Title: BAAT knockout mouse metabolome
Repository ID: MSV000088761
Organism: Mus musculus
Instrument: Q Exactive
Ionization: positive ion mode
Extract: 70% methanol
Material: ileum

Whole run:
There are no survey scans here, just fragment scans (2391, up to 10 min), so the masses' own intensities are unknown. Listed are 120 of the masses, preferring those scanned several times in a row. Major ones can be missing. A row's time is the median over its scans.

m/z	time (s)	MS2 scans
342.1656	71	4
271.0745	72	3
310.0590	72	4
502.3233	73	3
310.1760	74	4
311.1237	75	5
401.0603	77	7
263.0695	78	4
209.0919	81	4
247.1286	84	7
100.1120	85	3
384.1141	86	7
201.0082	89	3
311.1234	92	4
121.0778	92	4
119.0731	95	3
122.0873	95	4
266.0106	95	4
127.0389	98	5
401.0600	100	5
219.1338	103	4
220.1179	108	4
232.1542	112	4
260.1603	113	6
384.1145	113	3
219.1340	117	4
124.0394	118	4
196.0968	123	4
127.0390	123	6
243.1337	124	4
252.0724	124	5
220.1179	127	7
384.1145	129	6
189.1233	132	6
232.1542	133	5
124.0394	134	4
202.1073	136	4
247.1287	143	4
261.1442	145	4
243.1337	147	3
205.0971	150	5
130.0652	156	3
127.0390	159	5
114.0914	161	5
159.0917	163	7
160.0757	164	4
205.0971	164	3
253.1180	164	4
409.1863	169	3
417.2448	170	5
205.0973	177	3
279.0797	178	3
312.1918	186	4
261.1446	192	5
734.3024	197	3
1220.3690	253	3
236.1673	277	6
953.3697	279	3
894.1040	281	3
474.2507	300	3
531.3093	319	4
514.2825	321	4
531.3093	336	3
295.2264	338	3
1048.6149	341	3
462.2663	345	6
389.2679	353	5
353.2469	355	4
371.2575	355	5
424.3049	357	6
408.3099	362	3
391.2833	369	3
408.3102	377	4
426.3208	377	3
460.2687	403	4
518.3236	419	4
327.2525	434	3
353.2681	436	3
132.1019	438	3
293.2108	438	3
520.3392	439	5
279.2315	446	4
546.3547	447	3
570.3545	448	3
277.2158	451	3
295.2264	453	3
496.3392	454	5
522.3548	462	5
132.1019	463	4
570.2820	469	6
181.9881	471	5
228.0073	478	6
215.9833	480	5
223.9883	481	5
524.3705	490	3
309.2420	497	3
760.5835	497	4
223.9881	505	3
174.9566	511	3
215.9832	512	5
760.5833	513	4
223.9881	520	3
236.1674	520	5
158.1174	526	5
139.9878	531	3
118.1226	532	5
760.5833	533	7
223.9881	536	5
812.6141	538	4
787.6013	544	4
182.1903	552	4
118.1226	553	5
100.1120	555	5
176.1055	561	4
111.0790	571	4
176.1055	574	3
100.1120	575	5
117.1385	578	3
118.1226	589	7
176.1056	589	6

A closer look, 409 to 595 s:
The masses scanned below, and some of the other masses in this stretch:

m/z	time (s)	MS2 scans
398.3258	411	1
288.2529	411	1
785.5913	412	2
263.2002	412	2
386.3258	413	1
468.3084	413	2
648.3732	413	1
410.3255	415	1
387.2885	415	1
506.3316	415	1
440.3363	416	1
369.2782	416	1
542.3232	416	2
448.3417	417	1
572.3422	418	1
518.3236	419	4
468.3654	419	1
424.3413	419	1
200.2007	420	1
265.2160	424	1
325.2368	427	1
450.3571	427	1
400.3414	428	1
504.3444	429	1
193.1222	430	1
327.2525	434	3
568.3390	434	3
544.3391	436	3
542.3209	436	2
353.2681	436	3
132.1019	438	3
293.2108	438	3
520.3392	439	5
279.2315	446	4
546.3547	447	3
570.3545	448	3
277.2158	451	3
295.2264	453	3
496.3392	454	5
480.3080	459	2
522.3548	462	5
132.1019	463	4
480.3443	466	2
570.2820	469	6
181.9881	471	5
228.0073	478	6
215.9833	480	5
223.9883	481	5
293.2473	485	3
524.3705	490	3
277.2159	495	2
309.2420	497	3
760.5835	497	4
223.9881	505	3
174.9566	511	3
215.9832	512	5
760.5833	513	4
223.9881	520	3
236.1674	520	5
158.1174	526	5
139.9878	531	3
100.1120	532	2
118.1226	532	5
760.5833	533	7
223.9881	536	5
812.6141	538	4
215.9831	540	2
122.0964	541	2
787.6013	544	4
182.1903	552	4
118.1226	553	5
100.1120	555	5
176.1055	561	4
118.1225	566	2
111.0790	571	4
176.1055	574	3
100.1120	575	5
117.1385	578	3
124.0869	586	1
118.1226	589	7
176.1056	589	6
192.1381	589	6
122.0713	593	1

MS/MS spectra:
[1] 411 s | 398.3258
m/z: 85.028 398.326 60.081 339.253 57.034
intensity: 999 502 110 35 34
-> Fragments are those of a acylcarnitine. Mass fits CAR 16:1, C23H43NO4, as [M+H]+. The chain is known only by its carbons and double bonds.
Peak formulas, by exact mass:
- 60.081: C3H10N+
- 85.028: C4H5O2+
- 398.326: C23H44NO4+ (precursor)

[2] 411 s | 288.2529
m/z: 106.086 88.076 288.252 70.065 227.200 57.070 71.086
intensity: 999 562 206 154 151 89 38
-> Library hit: Lauryl diethanolamide; C16H33NO3; [M+H]+; CCCCCCCCCCCC(=O)N(CCO)CCO. Chain isomers are possible. (Fatty Acyls).
Peak formulas, by exact mass:
- 57.070: C4H9+
- 70.065: C4H8N+
- 71.086: C5H11+
- 88.076: C4H10NO+
- 106.086: C4H12NO2+
- 227.200: C14H27O2+ (C2H7NO lost)
- 288.252: C16H34NO3+ (precursor)

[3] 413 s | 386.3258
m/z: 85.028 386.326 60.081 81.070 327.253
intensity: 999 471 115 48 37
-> Lipid: CAR 15:0 (C22H43NO4, [M+H]+).
Peak formulas, by exact mass:
- 60.081: C3H10N+
- 81.070: C6H9+
- 85.028: C4H5O2+
- 386.326: C22H44NO4+ (precursor)

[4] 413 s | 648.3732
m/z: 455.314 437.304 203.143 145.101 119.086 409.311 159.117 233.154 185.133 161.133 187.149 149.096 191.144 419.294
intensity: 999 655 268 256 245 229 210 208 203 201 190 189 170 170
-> Ion C35H54NO10+, likely [M+NH4]+ of C35H50O10; structure open.
Peak formulas, by exact mass:
- 119.086: C9H11+
- 145.101: C11H13+
- 149.096: C10H13O+
- 159.117: C12H15+
- 161.133: C12H17+
- 185.133: C14H17+
- 187.149: C14H19+
- 191.144: C13H19O+
- 203.143: C14H19O+
- 233.154: C15H21O2+
- 409.311: C28H41O2+
- 419.294: C29H39O2+
- 437.304: C29H41O3+
- 455.314: C29H43O4+

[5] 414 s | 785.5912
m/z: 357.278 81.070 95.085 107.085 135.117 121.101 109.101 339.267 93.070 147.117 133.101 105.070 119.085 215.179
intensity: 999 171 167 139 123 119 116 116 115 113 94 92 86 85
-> Ion formula C48H81O8+; adduct and structure open. Class: Steroids and steroid derivatives.
Peak formulas, by exact mass:
- 81.070: C6H9+
- 93.070: C7H9+
- 95.085: C7H11+
- 105.070: C8H9+
- 107.085: C8H11+
- 109.101: C8H13+
- 119.085: C9H11+
- 121.101: C9H13+
- 133.101: C10H13+
- 135.117: C10H15+
- 147.117: C11H15+
- 215.179: C16H23+
- 339.267: C24H35O+
- 357.278: C24H37O2+

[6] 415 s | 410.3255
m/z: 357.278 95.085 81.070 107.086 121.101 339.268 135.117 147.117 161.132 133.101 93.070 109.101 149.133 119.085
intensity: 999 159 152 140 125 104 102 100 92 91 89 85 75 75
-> Level 3: C24H40O4 | [M+NH4]+ | ChenoDeoxyCholic acid or isomer | CC(CCC(=O)O)C1CCC2C3C(O)CC4CC(O)CCC4(C)C3CCC12C Alternative with the same formula: Deoxycholic acid (CC(CCC(=O)O)C1CCC2C3CCC4CC(O)CCC4(C)C3CC(O)C12C). Compound class: Steroids and steroid derivatives.
Peak formulas, by exact mass:
- 81.070: C6H9+
- 93.070: C7H9+
- 95.085: C7H11+
- 107.086: C8H11+
- 109.101: C8H13+
- 119.085: C9H11+
- 121.101: C9H13+
- 133.101: C10H13+
- 135.117: C10H15+
- 147.117: C11H15+
- 149.133: C11H17+
- 161.132: C12H17+
- 339.268: C24H35O+
- 357.278: C24H37O2+ (2 H2O + NH3 lost)

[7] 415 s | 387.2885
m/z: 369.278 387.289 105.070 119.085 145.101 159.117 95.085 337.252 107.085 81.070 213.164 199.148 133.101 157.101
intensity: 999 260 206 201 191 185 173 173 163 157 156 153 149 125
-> Ion formula C25H39O3+; adduct and structure open. Class: Steroids and steroid derivatives.
Peak formulas, by exact mass:
- 81.070: C6H9+
- 95.085: C7H11+
- 105.070: C8H9+
- 107.085: C8H11+
- 119.085: C9H11+
- 133.101: C10H13+
- 145.101: C11H13+
- 157.101: C12H13+
- 159.117: C12H15+
- 199.148: C15H19+
- 213.164: C16H21+
- 337.252: C24H33O+
- 369.278: C25H37O2+ (H2O lost)
- 387.289: C25H39O3+ (precursor)

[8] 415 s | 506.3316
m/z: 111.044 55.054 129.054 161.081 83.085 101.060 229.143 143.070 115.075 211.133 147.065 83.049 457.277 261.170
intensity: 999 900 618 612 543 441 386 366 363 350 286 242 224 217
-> Ion C25H48NO9+, likely [M+NH4]+ of C25H44O9; structure open.
Candidates for C25H44O9 [M+NH4]+, with the chance of each:
- 0.15 COC(=O)CCCCC(=O)OCCCCCCOC(=O)CCCCC(=O)OCCCCCCO (in silico)
- 0.85 none of these
Peak formulas, by exact mass:
- 55.054: C4H7+
- 83.049: C5H7O+
- 83.085: C6H11+
- 101.060: C5H9O2+
- 111.044: C6H7O2+
- 115.075: C6H11O2+
- 129.054: C6H9O3+
- 143.070: C7H11O3+
- 147.065: C6H11O4+
- 161.081: C7H13O4+
- 211.133: C12H19O3+
- 229.143: C12H21O4+
- 261.170: C13H25O5+

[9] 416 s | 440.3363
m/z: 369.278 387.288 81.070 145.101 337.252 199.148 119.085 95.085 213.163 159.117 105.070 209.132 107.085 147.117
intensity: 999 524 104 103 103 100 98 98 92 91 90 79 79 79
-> Ion formula C25H46NO5+; adduct and structure open. Class: Steroids and steroid derivatives.
Peak formulas, by exact mass:
- 81.070: C6H9+
- 95.085: C7H11+
- 105.070: C8H9+
- 107.085: C8H11+
- 119.085: C9H11+
- 145.101: C11H13+
- 147.117: C11H15+
- 159.117: C12H15+
- 199.148: C15H19+
- 209.132: C16H17+
- 213.163: C16H21+
- 337.252: C24H33O+
- 369.278: C25H37O2+
- 387.288: C25H39O3+ (2 H2O + NH3 lost)

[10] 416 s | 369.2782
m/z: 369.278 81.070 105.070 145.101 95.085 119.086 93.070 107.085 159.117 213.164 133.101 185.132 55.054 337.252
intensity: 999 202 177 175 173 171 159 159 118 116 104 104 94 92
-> Ion formula C25H37O2+; adduct and structure open. Class: Steroids and steroid derivatives.
Peak formulas, by exact mass:
- 55.054: C4H7+
- 81.070: C6H9+
- 93.070: C7H9+
- 95.085: C7H11+
- 105.070: C8H9+
- 107.085: C8H11+
- 119.086: C9H11+
- 133.101: C10H13+
- 145.101: C11H13+
- 159.117: C12H15+
- 185.132: C14H17+
- 213.164: C16H21+
- 337.252: C24H33O+ (CH4O lost)
- 369.278: C25H37O2+ (precursor)

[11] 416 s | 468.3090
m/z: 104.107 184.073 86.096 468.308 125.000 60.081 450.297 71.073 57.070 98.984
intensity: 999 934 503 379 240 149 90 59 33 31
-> lysophosphatidylcholine; LPC 14:0; C22H46NO7P; [M+H]+. The spectrum gives chain length, not branching or attachment site.
Peak formulas, by exact mass:
- 60.081: C3H10N+
- 86.096: C5H12N+
- 104.107: C5H14NO+
- 125.000: C2H6O4P+
- 184.073: C5H15NO4P+
- 450.297: C22H45NO6P+ (H2O lost)
- 468.308: C22H47NO7P+ (precursor)

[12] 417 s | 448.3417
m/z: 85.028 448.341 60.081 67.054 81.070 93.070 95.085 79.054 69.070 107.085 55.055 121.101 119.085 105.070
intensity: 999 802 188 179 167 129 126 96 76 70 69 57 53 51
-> [M+H]+ of CAR 20:4, C27H45NO4; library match, given at the level the spectrum supports. Double-bond position and branching are not determined. (acylcarnitine).
Peak formulas, by exact mass:
- 55.055: C4H7+
- 60.081: C3H10N+
- 67.054: C5H7+
- 69.070: C5H9+
- 79.054: C6H7+
- 81.070: C6H9+
- 85.028: C4H5O2+
- 93.070: C7H9+
- 95.085: C7H11+
- 105.070: C8H9+
- 107.085: C8H11+
- 119.085: C9H11+
- 121.101: C9H13+
- 448.341: C27H46NO4+ (precursor)

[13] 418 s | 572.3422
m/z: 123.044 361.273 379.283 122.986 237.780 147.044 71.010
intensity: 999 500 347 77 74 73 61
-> Ion C29H50NO10+, likely [M+NH4]+ of C29H46O10; structure open.
Peak formulas, by exact mass:
- 123.044: C7H7O2+
- 147.044: C9H7O2+
- 361.273: C23H37O3+
- 379.283: C23H39O4+

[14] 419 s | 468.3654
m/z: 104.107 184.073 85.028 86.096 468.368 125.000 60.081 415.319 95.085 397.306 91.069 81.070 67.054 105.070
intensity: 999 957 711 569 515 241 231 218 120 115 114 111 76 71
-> acylcarnitine; CAR 20:2;O; C27H49NO5; [M+H]+. The places of the oxygens and of any double bond are not determined.
Peak formulas, by exact mass:
- 60.081: C3H10N+
- 67.054: C5H7+
- 81.070: C6H9+
- 85.028: C4H5O2+
- 86.096: C5H12N+
- 95.085: C7H11+
- 104.107: C5H14NO+
- 105.070: C8H9+
- 415.319: C27H43O3+ (2 H2O + NH3 lost)
- 468.368: C27H50NO5+ (precursor)

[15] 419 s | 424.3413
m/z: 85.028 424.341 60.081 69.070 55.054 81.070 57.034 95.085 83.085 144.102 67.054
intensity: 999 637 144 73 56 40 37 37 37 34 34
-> Ion formula C25H46NO4+; adduct and structure open. Class: Fatty Acyls.
Peak formulas, by exact mass:
- 55.054: C4H7+
- 60.081: C3H10N+
- 69.070: C5H9+
- 81.070: C6H9+
- 85.028: C4H5O2+
- 424.341: C25H46NO4+ (precursor)

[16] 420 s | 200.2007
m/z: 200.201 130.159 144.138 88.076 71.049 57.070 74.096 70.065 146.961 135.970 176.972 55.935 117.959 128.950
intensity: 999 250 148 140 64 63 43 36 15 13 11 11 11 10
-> Ion C12H26NO+, likely [M+H]+ of C12H25NO; structure open.
Candidates for C12H25NO [M+H]+, with the chance of each:
- 0.47 N,N-dibutylbutanamide, CCCCN(CCCC)C(=O)CCC
- 0.53 none of these
Peak formulas, by exact mass:
- 57.070: C4H9+
- 70.065: C4H8N+
- 71.049: C4H7O+
- 74.096: C4H12N+
- 88.076: C4H10NO+
- 130.159: C8H20N+ (C4H6O lost)
- 144.138: C8H18NO+ (C4H8 lost)
- 200.201: C12H26NO+ (precursor)

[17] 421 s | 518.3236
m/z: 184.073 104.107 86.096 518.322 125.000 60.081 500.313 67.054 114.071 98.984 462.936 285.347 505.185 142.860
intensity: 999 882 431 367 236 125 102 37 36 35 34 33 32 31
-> [M+H]+ of LPC 18:3, C26H48NO7P (rule-based lipid annotation). Double-bond position and branching are not determined.
Peak formulas, by exact mass:
- 60.081: C3H10N+
- 86.096: C5H12N+
- 104.107: C5H14NO+
- 125.000: C2H6O4P+
- 184.073: C5H15NO4P+
- 500.313: C26H47NO6P+ (H2O lost)
- 518.322: C26H49NO7P+ (precursor)

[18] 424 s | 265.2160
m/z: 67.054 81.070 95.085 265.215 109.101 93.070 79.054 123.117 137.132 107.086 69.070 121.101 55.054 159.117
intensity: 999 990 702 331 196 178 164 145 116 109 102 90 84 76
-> Ion formula C17H29O2+; adduct and structure open. Class: Fatty Acyls.
Peak formulas, by exact mass:
- 55.054: C4H7+
- 67.054: C5H7+
- 69.070: C5H9+
- 79.054: C6H7+
- 81.070: C6H9+
- 93.070: C7H9+
- 95.085: C7H11+
- 107.086: C8H11+
- 109.101: C8H13+
- 121.101: C9H13+
- 123.117: C9H15+
- 137.132: C10H17+
- 265.215: C17H29O2+ (precursor)

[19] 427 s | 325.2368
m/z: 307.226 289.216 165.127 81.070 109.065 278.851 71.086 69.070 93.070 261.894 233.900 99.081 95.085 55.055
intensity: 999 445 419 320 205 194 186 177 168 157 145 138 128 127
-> Ion C19H33O4+, likely [M+H]+ of C19H32O4; structure open.
Peak formulas, by exact mass:
- 55.055: C4H7+
- 69.070: C5H9+
- 71.086: C5H11+
- 81.070: C6H9+
- 93.070: C7H9+
- 95.085: C7H11+
- 99.081: C6H11O+
- 109.065: C7H9O+
- 165.127: C11H17O+
- 289.216: C19H29O2+ (2 H2O lost)
- 307.226: C19H31O3+ (H2O lost)

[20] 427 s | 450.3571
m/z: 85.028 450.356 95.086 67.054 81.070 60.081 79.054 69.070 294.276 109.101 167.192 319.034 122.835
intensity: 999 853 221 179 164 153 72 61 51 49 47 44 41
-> Ion formula C27H48NO4+; adduct and structure open. Class: Fatty Acyls.
Peak formulas, by exact mass:
- 60.081: C3H10N+
- 67.054: C5H7+
- 69.070: C5H9+
- 79.054: C6H7+
- 81.070: C6H9+
- 85.028: C4H5O2+
- 95.086: C7H11+
- 109.101: C8H13+
- 450.356: C27H48NO4+ (precursor)

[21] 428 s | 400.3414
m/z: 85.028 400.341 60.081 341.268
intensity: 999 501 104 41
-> Ion formula C23H46NO4+; adduct and structure open. Class: Fatty Acyls.
Peak formulas, by exact mass:
- 60.081: C3H10N+
- 85.028: C4H5O2+
- 341.268: C20H37O4+ (C3H9N lost)
- 400.341: C23H46NO4+ (precursor)

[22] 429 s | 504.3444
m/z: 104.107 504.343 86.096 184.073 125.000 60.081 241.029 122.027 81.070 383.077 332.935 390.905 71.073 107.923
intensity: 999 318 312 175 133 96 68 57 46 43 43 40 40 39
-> Ion C26H51NO6P+, likely [M+H]+ of C26H50NO6P; structure open. Class: Glycerophospholipids.
Peak formulas, by exact mass:
- 60.081: C3H10N+
- 81.070: C6H9+
- 86.096: C5H12N+
- 104.107: C5H14NO+
- 125.000: C2H6O4P+
- 184.073: C5H15NO4P+
- 504.343: C26H51NO6P+ (precursor)

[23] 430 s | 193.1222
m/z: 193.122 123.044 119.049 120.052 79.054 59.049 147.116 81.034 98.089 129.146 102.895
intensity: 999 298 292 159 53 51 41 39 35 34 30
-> Ion C12H17O2+, likely [M+H]+ of C12H16O2; structure open.
Candidates for C12H16O2 [M+H]+, with the chance of each:
- 0.34 Isoamyl benzoate, CC(C)CCOC(=O)c1ccccc1
- 0.04 Pentyl benzoate, CCCCCOC(=O)c1ccccc1
- 0.03 4-hex-1-enylbenzene-1,2-diol, CCCCC=Cc1ccc(O)c(O)c1
- 0.59 none of these
Peak formulas, by exact mass:
- 59.049: C3H7O+
- 79.054: C6H7+
- 81.034: C5H5O+
- 119.049: C8H7O+ (C4H10O lost)
- 123.044: C7H7O2+ (C5H10 lost)
- 147.116: C11H15+ (CH2O2 lost)
- 193.122: C12H17O2+ (precursor)

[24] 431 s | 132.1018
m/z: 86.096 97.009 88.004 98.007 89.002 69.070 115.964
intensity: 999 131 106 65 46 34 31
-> Ion C6H14NO2+, likely [M+H]+ of C6H13NO2; structure open. Class: Carboxylic acids and derivatives.
Candidates for C6H13NO2 [M+H]+, with the chance of each:
- 0.13 Leucine, CC(C)CC(N)C(=O)O
- 0.06 Isoleucine, CCC(C)C(N)C(=O)O
- 0.04 Norleucine, CCCCC(N)C(=O)O
- 0.77 none of these
Peak formulas, by exact mass:
- 86.096: C5H12N+ (CH2O2 lost)

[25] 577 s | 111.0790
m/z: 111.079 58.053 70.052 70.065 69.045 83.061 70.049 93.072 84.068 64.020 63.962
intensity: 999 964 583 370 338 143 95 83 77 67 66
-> Fragments with one fitting formula: 83.061 C4H7N2+, 70.065 C4H8N+, 69.045 C3H5N2+.

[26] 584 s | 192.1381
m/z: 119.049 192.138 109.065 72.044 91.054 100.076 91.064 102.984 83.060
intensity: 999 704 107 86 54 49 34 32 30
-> Ion formula C12H18NO+; adduct and structure open. Class: Benzene and substituted derivatives.
Peak formulas, by exact mass:
- 72.044: C3H6NO+
- 91.054: C7H7+
- 100.076: C5H10NO+ (C7H8 lost)
- 109.065: C7H9O+ (C5H9N lost)
- 119.049: C8H7O+ (C4H11N lost)
- 192.138: C12H18NO+ (precursor)

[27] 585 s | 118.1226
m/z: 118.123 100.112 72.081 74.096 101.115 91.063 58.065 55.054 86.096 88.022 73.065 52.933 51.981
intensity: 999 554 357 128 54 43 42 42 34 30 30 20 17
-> Ion C6H16NO+, likely [M+H]+ of C6H15NO; structure open.
Candidates for C6H15NO [M+H]+, with the chance of each:
- 0.37 N,N-Diethylethanolamine, CCN(CC)CCO
- 0.07 3-(ethylamino)butan-2-ol, CCNC(C)C(C)O
- 0.56 none of these
Peak formulas, by exact mass:
- 55.054: C4H7+
- 58.065: C3H8N+ (C3H8O lost)
- 72.081: C4H10N+ (C2H6O lost)
- 73.065: C4H9O+ (C2H7N lost)
- 74.096: C4H12N+ (C2H4O lost)
- 86.096: C5H12N+ (CH4O lost)
- 100.112: C6H14N+ (H2O lost)
- 118.123: C6H16NO+ (precursor)

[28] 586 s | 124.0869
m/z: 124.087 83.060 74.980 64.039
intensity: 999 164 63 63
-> Ion formula C6H10N3+; adduct and structure open.
Peak formulas, by exact mass:
- 83.060: C4H7N2+ (C2H3N lost)
- 124.087: C6H10N3+ (precursor)

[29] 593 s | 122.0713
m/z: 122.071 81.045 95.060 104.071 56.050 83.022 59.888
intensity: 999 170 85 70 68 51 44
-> Ion formula C6H8N3+; adduct and structure open.
Peak formulas, by exact mass:
- 56.050: C3H6N+ (C3H2N2 lost)
- 81.045: C4H5N2+ (C2H3N lost)
- 95.060: C5H7N2+ (HCN lost)
- 122.071: C6H8N3+ (precursor)

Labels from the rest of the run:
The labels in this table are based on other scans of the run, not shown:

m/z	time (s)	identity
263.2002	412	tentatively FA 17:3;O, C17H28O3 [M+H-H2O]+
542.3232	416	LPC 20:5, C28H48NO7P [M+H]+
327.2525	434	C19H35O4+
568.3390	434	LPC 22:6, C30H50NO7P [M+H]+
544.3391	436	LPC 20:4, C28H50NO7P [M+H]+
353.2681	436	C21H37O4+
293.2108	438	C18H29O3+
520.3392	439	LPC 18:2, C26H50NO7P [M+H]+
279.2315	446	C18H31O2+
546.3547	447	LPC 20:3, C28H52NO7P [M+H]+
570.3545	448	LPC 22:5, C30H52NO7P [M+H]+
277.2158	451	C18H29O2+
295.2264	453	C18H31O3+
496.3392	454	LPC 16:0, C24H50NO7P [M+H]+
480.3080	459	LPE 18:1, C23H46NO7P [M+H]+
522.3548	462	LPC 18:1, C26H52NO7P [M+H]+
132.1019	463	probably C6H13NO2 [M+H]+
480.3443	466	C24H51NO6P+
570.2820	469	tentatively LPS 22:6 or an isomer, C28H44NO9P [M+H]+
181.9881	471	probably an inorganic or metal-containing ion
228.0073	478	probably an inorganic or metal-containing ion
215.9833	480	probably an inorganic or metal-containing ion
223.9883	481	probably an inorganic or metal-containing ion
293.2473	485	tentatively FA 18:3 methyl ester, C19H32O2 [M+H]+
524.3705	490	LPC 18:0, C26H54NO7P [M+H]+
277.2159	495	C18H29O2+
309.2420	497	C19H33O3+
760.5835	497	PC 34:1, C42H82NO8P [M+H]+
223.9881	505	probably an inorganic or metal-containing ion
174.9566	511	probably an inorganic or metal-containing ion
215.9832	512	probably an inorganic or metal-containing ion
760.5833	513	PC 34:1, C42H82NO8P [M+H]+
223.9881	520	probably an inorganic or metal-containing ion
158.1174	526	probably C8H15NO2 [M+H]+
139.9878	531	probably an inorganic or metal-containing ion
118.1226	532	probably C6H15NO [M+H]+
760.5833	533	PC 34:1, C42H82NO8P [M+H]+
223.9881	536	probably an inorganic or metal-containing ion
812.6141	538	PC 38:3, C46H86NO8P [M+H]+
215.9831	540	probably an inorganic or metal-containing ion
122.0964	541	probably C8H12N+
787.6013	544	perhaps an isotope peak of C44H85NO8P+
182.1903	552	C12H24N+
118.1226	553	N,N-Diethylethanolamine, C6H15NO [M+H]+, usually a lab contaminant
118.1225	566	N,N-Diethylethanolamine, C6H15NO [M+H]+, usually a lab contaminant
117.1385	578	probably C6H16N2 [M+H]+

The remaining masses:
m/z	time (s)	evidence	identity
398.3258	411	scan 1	CAR 16:1, C23H43NO4 [M+H]+
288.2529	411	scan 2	putatively Lauryl diethanolamide or an isomer, C16H33NO3 [M+H]+, usually a lab contaminant
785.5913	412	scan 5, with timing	probably [2M+H]+ of the molecule that gives 410.3255 (tentatively ChenoDeoxyCholic acid or an isomer)
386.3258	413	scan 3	CAR 15:0, C22H43NO4 [M+H]+
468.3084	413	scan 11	LPC 14:0, C22H46NO7P [M+H]+
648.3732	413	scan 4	probably C35H50O10 [M+NH4]+
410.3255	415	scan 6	tentatively ChenoDeoxyCholic acid or an isomer, C24H40O4 [M+NH4]+
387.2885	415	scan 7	C25H39O3+
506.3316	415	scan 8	probably C25H44O9 [M+NH4]+
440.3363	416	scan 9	C25H46NO5+
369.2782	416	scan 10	C25H37O2+
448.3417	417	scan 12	putatively CAR 20:4, C27H45NO4 [M+H]+
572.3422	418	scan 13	probably C29H46O10 [M+NH4]+
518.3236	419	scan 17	LPC 18:3, C26H48NO7P [M+H]+
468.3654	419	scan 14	CAR 20:2;O, C27H49NO5 [M+H]+
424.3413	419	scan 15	C25H46NO4+
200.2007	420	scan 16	probably C12H25NO [M+H]+
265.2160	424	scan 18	C17H29O2+
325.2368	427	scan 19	probably C19H32O4 [M+H]+
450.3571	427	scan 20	C27H48NO4+
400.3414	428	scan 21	C23H46NO4+
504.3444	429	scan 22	probably C26H50NO6P [M+H]+
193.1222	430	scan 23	probably C12H16O2 [M+H]+
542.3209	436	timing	probably [M+Na]+ of the molecule that gives 520.3392 (LPC 18:2)
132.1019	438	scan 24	probably C6H13NO2 [M+H]+
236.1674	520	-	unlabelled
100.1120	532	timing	probably [M+H-H2O]+ of the molecule that gives 118.1226 (C6H15NO)
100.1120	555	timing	probably [M+H-H2O]+ of the molecule that gives 118.1226 (N,N-Diethylethanolamine), usually a lab contaminant
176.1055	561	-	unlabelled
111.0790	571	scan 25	unlabelled
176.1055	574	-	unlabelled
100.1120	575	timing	probably [M+H-NH3]+ of the molecule that gives 117.1385 (C6H16N2)
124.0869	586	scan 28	C6H10N3+
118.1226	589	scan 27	probably C6H15NO [M+H]+
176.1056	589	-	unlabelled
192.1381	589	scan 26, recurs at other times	C12H18NO+ (perhaps background, or a peak's tail)
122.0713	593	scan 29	C6H8N3+

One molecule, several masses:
- At 415 s, 2 masses probably come from one molecule, tentatively ChenoDeoxyCholic acid or an isomer (C24H40O4): 410.3255 [M+NH4]+ and 785.5913 [2M+H]+.
- At 439 s, 2 masses probably come from one molecule, LPC 18:2 (C26H50NO7P): 520.3392 [M+H]+ and 542.3209 [M+Na]+.
- At 532 s, 2 masses probably come from one molecule, C6H15NO: 118.1226 [M+H]+ and 100.1120 [M+H-H2O]+.
- At 553 s, 2 masses probably come from one molecule, N,N-Diethylethanolamine (C6H15NO), usually a lab contaminant: 118.1226 [M+H]+ and 100.1120 [M+H-H2O]+.
- At 578 s, 2 masses probably come from one molecule, C6H16N2: 117.1385 [M+H]+ and 100.1120 [M+H-NH3]+.